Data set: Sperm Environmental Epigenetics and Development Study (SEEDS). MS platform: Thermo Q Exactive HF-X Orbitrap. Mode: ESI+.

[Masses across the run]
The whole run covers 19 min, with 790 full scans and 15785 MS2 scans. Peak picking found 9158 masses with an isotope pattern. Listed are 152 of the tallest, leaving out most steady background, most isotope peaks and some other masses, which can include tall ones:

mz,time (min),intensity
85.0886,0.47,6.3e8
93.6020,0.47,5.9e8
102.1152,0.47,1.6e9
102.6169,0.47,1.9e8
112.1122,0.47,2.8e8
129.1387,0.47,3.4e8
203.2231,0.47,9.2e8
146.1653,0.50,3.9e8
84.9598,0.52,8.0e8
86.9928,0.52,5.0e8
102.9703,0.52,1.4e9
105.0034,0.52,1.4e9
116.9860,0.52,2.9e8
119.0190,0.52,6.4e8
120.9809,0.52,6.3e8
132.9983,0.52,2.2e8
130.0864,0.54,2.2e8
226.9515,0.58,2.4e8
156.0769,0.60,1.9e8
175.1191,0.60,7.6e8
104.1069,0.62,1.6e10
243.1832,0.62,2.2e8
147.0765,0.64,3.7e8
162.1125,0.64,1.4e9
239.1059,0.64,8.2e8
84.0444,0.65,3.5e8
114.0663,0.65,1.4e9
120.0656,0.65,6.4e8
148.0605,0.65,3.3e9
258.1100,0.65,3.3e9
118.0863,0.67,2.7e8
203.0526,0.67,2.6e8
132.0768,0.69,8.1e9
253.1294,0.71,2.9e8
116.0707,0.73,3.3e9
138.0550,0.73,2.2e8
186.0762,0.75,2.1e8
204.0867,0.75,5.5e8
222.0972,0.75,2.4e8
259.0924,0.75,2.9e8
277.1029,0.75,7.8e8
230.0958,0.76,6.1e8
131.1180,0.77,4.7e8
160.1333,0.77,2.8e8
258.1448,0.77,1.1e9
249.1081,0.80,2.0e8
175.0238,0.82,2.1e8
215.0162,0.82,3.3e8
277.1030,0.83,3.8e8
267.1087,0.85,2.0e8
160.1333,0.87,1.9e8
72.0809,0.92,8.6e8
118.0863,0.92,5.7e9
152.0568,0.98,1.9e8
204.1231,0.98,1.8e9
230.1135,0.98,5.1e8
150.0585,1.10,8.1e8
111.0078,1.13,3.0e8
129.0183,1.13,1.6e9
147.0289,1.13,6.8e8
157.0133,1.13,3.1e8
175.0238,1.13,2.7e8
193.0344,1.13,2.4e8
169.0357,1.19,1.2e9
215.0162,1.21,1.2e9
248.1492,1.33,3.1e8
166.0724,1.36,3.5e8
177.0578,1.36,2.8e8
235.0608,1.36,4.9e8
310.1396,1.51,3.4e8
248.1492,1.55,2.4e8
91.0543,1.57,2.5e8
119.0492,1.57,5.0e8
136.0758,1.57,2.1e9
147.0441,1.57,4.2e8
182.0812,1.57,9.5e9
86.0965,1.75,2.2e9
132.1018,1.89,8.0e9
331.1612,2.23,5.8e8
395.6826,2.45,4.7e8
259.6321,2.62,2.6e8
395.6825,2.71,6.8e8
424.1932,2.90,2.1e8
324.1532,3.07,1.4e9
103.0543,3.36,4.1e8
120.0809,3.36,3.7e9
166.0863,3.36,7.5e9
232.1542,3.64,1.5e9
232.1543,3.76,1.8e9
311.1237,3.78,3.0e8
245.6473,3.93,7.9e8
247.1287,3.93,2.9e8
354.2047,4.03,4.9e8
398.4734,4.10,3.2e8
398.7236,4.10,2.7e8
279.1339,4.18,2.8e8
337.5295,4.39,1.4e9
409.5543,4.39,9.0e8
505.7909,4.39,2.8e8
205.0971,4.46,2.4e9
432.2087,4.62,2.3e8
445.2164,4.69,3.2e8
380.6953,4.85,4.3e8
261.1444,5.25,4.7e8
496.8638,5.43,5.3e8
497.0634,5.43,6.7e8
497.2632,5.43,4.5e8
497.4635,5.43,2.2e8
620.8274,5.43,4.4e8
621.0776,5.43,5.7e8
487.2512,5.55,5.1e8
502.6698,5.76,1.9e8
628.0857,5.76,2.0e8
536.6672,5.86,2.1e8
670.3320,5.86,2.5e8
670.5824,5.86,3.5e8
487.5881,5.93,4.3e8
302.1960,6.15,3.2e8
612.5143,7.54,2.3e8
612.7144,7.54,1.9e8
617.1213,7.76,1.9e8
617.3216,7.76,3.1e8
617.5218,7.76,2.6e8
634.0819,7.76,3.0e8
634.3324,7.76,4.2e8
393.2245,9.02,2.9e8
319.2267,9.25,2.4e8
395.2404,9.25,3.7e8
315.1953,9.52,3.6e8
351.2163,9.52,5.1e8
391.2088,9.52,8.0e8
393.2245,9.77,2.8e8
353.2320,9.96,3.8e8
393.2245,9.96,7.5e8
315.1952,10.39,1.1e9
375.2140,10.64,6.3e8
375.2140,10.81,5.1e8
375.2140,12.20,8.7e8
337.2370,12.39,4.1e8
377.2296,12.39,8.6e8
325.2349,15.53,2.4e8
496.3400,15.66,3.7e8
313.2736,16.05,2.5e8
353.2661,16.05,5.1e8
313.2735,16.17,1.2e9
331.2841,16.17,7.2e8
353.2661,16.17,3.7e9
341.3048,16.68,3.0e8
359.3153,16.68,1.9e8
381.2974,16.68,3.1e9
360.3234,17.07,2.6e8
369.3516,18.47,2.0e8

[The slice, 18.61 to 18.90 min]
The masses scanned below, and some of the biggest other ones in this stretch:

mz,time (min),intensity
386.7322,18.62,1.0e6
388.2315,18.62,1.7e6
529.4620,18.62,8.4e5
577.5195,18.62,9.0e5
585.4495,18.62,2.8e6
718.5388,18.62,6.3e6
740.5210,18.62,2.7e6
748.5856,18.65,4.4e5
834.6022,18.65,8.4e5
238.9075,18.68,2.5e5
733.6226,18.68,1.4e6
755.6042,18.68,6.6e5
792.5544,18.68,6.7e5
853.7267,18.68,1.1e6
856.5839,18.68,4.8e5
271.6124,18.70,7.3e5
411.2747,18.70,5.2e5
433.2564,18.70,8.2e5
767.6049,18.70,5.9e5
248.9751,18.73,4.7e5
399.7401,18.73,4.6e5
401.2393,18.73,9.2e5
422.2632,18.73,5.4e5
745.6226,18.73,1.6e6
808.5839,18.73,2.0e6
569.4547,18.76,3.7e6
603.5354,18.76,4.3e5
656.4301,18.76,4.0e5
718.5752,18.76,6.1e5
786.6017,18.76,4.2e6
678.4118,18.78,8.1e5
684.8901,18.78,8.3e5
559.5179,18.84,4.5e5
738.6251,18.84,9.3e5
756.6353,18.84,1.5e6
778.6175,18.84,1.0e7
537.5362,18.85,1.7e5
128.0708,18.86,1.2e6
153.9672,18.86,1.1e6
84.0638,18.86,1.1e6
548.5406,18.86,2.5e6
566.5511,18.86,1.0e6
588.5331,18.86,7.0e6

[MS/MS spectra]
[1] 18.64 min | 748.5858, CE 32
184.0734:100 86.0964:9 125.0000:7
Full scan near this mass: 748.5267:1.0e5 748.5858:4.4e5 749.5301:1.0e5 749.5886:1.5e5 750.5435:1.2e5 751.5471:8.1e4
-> phosphatidylcholine; PC 33:0; C41H82NO8P; [M+H]+.
Peaks: 86.0964 C5H12N+ | 125.0000 C2H6O4P+ | 184.0734 C5H15NO4P+

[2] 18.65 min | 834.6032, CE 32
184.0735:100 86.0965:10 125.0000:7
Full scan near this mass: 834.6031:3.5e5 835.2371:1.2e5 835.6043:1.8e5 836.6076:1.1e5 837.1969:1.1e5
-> Level 3: PC 40:6 | C48H84NO8P | [M+H]+. Only the total of carbons and double bonds is known.
Peaks: 86.0965 C5H12N+ | 125.0000 C2H6O4P+ | 184.0735 C5H15NO4P+

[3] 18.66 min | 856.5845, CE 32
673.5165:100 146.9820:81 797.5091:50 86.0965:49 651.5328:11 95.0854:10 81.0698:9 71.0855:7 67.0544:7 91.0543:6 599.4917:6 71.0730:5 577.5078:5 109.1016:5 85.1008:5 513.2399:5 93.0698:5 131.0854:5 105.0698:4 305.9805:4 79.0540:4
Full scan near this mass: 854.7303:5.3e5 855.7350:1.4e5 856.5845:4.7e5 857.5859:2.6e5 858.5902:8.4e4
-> Likely formula C48H84NO8P ([M+Na]+, ion C48H84NNaO8P+). Class: Glycerophospholipids.
Peaks: 67.0544 C5H7+ | 71.0855 C5H11+ | 79.0540 C6H7+ | 81.0698 C6H9+ | 85.1008 C6H13+ | 86.0965 C5H12N+ | 91.0543 C7H7+ | 93.0698 C7H9+ | 95.0854 C7H11+ | 105.0698 C8H9+ | 109.1016 C8H13+ | 131.0854 C10H11+ | 146.9820 C2H5NaO4P+ | 513.2399 C27H39NaO6P+ | 797.5091 C45H75NaO8P+ (C3H9N lost)

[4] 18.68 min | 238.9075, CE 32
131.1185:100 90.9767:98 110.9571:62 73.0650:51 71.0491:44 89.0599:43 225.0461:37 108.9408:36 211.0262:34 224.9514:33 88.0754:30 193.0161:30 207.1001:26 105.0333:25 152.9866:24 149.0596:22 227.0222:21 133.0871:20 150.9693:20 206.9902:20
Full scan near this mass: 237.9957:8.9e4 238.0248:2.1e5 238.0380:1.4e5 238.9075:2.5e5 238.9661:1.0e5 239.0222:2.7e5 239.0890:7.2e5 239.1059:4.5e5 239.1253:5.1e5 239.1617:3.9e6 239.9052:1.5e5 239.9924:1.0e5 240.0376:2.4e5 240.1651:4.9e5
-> No formula scored well. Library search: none. The spectrum may be mixed.

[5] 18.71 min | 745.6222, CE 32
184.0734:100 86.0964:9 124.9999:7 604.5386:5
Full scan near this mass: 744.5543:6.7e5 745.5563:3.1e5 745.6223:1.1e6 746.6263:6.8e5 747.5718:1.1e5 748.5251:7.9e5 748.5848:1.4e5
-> Level 3: SM 37:1;O2 | C42H85N2O6P | [M+H]+.
Peaks: 86.0964 C5H12N+ | 124.9999 C2H6O4P+ | 184.0734 C5H15NO4P+

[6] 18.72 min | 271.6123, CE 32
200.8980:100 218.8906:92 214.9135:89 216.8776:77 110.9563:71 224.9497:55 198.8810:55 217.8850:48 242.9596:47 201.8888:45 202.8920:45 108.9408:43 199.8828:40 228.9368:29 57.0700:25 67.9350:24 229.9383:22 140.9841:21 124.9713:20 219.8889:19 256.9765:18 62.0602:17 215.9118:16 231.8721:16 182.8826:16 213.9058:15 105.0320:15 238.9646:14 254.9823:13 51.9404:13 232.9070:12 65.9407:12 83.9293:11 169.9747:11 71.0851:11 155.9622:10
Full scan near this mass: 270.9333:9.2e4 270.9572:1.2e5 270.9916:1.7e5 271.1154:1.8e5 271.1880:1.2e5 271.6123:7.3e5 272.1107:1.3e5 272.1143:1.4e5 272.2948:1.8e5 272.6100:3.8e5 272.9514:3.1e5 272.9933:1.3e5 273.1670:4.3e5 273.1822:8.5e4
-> Reads as inorganic or metal-containing ion. The spectrum may be mixed.

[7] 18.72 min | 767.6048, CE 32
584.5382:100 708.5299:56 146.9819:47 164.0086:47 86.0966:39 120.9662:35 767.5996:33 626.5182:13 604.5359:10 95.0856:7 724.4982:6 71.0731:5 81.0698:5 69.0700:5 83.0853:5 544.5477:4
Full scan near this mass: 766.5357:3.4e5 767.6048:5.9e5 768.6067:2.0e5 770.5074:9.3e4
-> Elutes with scan 5, and the two masses fit one molecule, C42H85N2O6P, as [M+H]+ there and [M+Na]+ here. Likely the lipid PE-Cer 40:1;O2 (C42H85N2O6P, [M+Na]+).
Peaks: 69.0700 C5H9+ | 81.0698 C6H9+ | 83.0853 C6H11+ | 86.0966 C5H12N+ | 95.0856 C7H11+ | 146.9819 C2H5NaO4P+ | 164.0086 C2H8NNaO4P+ | 544.5477 C37H70NO+ | 584.5382 C37H71NNaO2+ | 708.5299 C39H76NNaO6P+ (C3H9N lost) | 767.5996 C42H85N2NaO6P+ (precursor)

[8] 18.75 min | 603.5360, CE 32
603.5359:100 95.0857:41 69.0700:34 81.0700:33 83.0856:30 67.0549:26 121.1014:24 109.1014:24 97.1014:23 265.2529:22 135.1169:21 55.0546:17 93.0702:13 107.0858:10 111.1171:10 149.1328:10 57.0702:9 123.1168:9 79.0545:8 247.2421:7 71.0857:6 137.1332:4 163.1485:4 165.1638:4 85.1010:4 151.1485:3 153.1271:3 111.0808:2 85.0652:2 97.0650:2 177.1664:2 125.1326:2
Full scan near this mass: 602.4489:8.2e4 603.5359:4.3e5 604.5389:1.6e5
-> Likely formula C39H72O5 ([M+H-H2O]+, ion C39H71O4+). Class: Glycerolipids.
Peaks: 55.0546 C4H7+ | 57.0702 C4H9+ | 67.0549 C5H7+ | 69.0700 C5H9+ | 71.0857 C5H11+ | 79.0545 C6H7+ | 81.0700 C6H9+ | 83.0856 C6H11+ | 85.0652 C5H9O+ | 85.1010 C6H13+ | 93.0702 C7H9+ | 95.0857 C7H11+ | 97.0650 C6H9O+ | 97.1014 C7H13+ | 107.0858 C8H11+ | 109.1014 C8H13+ | 111.0808 C7H11O+ | 111.1171 C8H15+ | 121.1014 C9H13+ | 123.1168 C9H15+ | 125.1326 C9H17+ | 135.1169 C10H15+ | 137.1332 C10H17+ | 149.1328 C11H17+ | 151.1485 C11H19+ | 153.1271 C10H17O+ | 163.1485 C12H19+ | 165.1638 C12H21+ | 247.2421 C18H31+ | 265.2529 C18H33O+ | 603.5359 C39H71O4+ (precursor)

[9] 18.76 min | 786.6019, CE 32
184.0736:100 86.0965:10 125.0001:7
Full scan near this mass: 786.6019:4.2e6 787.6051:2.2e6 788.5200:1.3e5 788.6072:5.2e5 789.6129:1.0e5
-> Composition C44H85NO8P+; not identified further. Class: Glycerophospholipids.
Peaks: 86.0965 C5H12N+ | 125.0001 C2H6O4P+ | 184.0736 C5H15NO4P+

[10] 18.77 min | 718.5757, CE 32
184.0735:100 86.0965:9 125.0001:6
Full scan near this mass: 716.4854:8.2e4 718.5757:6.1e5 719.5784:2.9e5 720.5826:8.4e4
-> ether phosphatidylcholine; PC O-32:1; C40H80NO7P; [M+H]+.
Peaks: 86.0965 C5H12N+ | 125.0001 C2H6O4P+ | 184.0735 C5H15NO4P+

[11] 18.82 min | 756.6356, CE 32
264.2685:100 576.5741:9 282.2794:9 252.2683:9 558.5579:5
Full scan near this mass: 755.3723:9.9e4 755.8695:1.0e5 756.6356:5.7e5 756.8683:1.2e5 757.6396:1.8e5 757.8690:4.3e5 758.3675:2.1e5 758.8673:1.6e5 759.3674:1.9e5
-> hexosylceramide; HexCer 18:1;O2/20:0; C44H85NO8; [M+H]+.
Peaks: 252.2683 C17H34N+ | 264.2685 C18H34N+ | 282.2794 C18H36NO+ | 576.5741 C38H74NO2+

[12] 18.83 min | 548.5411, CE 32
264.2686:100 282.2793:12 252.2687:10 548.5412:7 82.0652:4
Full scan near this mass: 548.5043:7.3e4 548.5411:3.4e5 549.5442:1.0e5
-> The fragments point to ceramide: Cer 18:1;O2/18:0, C36H71NO3, [M+H-H2O]+. Double-bond positions are not determined.
Peaks: 82.0652 C5H8N+ | 252.2687 C17H34N+ | 264.2686 C18H34N+ | 282.2793 C18H36NO+ | 548.5412 C36H70NO2+ (precursor)

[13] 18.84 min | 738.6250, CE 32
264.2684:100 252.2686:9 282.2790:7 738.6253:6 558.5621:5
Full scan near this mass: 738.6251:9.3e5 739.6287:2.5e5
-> Elutes with scan 11, and together they fit one molecule, C44H85NO8, as [M+H]+ there and [M+H-H2O]+ here. Likely the lipid HexCer 38:1;O2 (C44H85NO8, [M+H-H2O]+).
Peaks: 252.2686 C17H34N+ | 264.2684 C18H34N+ | 282.2790 C18H36NO+ | 558.5621 C38H72NO+ | 738.6253 C44H84NO7+ (precursor)

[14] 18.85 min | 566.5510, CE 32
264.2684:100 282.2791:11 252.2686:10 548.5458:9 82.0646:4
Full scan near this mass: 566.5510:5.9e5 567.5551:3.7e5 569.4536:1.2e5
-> Appears at about the same time as scan 12, and the two masses fit one molecule, C36H71NO3, as [M+H-H2O]+ there and [M+H]+ here. ceramide; Cer 18:1;O2/18:0; C36H71NO3; [M+H]+.
Peaks: 82.0646 C5H8N+ | 252.2686 C17H34N+ | 264.2684 C18H34N+ | 282.2791 C18H36NO+

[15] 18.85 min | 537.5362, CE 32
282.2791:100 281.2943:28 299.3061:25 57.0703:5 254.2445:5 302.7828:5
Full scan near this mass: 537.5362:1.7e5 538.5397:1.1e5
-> [M+H]+ of C34H68N2O2; probably N-[2-(hexadecanoylamino)ethyl]hexadecanamide, CCCCCCCCCCCCCCCC(=O)NCCNC(=O)CCCCCCCCCCCCCCC or a near isomer. Class: Fatty Acyls.
Peaks: 57.0703 C4H9+ | 282.2791 C18H36NO+ | 299.3061 C18H39N2O+

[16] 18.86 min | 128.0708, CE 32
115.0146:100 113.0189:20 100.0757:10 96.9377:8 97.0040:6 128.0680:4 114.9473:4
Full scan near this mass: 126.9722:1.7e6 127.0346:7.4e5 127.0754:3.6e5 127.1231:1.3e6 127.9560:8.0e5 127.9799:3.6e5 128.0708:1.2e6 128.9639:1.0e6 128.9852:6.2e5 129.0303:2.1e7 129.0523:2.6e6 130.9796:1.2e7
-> Ion formula probably C6H10NO2+. The call may need more than this one scan. Some main peaks are unassigned, so the spectrum may be mixed. The spectrum may be mixed.

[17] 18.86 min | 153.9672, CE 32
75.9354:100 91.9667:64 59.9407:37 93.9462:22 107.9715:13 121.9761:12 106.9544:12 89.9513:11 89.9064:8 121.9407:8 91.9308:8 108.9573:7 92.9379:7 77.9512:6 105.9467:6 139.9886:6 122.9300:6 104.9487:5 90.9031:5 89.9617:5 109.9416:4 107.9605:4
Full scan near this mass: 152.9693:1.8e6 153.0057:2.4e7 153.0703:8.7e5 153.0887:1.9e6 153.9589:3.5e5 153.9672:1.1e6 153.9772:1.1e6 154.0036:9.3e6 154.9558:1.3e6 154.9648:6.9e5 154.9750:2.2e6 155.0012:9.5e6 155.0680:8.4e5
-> Reads as inorganic or metal-containing ion. The spectrum may be mixed.

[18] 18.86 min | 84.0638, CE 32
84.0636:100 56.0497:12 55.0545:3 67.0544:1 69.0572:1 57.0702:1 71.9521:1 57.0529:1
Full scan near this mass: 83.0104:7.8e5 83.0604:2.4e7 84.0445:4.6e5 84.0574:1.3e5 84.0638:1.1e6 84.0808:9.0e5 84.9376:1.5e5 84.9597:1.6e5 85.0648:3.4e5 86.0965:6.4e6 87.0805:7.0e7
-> No formula scored well. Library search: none. The spectrum may be mixed.

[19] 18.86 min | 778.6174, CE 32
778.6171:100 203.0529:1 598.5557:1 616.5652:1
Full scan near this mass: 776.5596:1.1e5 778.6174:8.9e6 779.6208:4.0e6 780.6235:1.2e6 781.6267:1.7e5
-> Appears at about the same time as scan 11, and the two masses fit one molecule, C44H85NO8, as [M+H]+ there and [M+Na]+ here. [M+Na]+ of HexCer 38:1;O2, C44H85NO8. This ion alone may not settle the call.
Peaks: 203.0529 C6H12NaO6+ | 598.5557 C38H73NNaO2+ | 616.5652 C38H75NNaO3+ | 778.6171 C44H85NNaO8+ (precursor)

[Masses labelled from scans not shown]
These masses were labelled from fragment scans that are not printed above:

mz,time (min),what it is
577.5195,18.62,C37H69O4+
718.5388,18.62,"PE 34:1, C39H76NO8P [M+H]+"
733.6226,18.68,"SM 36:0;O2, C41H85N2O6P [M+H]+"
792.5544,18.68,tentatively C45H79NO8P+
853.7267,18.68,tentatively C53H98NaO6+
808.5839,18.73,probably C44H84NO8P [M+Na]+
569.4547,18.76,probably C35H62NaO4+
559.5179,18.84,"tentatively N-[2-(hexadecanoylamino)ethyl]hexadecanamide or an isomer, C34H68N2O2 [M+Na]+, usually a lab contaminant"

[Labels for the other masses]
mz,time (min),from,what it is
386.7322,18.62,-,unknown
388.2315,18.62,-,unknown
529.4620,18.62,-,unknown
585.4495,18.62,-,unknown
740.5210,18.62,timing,probably [M+Na]+ of the molecule that gives 718.5388 (PE 34:1)
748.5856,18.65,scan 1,"PC 33:0, C41H82NO8P [M+H]+"
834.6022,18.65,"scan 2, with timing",probably [M+H]+ of the molecule that gives 856.5839 (C48H84NO8P)
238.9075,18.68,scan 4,unknown
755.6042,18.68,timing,probably [M+Na]+ of the molecule that gives 733.6226 (SM 36:0;O2)
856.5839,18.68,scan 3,probably C48H84NO8P [M+Na]+
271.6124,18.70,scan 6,probably an inorganic or metal-containing ion
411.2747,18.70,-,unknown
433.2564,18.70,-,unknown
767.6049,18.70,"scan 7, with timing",probably [M+Na]+ of the molecule that gives 745.6226 (SM 37:1;O2)
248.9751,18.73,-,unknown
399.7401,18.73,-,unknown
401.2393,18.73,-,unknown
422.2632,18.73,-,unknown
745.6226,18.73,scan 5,"SM 37:1;O2, C42H85N2O6P [M+H]+"
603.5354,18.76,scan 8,probably C39H72O5 [M+H-H2O]+
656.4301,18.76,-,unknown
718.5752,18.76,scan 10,"PC O-32:1, C40H80NO7P [M+H]+"
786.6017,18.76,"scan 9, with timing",probably [M+H]+ of the molecule that gives 808.5839 (C44H84NO8P)
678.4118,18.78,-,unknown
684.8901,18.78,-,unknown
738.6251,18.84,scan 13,"likely HexCer 38:1;O2, C44H85NO8 [M+H-H2O]+"
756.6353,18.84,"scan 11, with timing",probably [M+H]+ of the molecule that gives 778.6175 (likely HexCer 38:1;O2)
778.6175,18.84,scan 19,"likely HexCer 38:1;O2, C44H85NO8 [M+Na]+"
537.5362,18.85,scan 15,"likely N-[2-(hexadecanoylamino)ethyl]hexadecanamide or an isomer, C34H68N2O2 [M+H]+, usually a lab contaminant"
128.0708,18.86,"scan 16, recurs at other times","tentatively C6H10NO2+ (the spectrum may be mixed) (perhaps background, or a peak's tail)"
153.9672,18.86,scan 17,probably an inorganic or metal-containing ion
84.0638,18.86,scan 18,unknown
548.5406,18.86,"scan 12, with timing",probably [M+H-H2O]+ of the molecule that gives 566.5511 (Cer 18:1;O2/18:0)
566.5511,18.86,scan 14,"Cer 18:1;O2/18:0, C36H71NO3 [M+H]+"
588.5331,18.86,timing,probably [M+Na]+ of the molecule that gives 566.5511 (Cer 18:1;O2/18:0)

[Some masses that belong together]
- At 18.62 min, 2 masses probably come from one molecule, PE 34:1 (C39H76NO8P): 718.5388 [M+H]+ and 740.5210 [M+Na]+.
- At 18.68 min, 2 masses probably come from one molecule, SM 36:0;O2 (C41H85N2O6P): 733.6226 [M+H]+ and 755.6042 [M+Na]+.
- At 18.68 min, 2 masses probably come from one molecule, C48H84NO8P: 856.5839 [M+Na]+ and 834.6022 [M+H]+.
- At 18.73 min, 2 masses probably come from one molecule, SM 37:1;O2 (C42H85N2O6P): 745.6226 [M+H]+ and 767.6049 [M+Na]+.
- At 18.73 min, 2 masses probably come from one molecule, C44H84NO8P: 808.5839 [M+Na]+ and 786.6017 [M+H]+.
- At 18.84 min, 2 masses probably come from one molecule, likely HexCer 38:1;O2 (C44H85NO8): 778.6175 [M+Na]+ and 756.6353 [M+H]+.
- At 18.86 min, 3 masses probably come from one molecule, Cer 18:1;O2/18:0 (C36H71NO3): 566.5511 [M+H]+, 588.5331 [M+Na]+ and 548.5406 [M+H-H2O]+.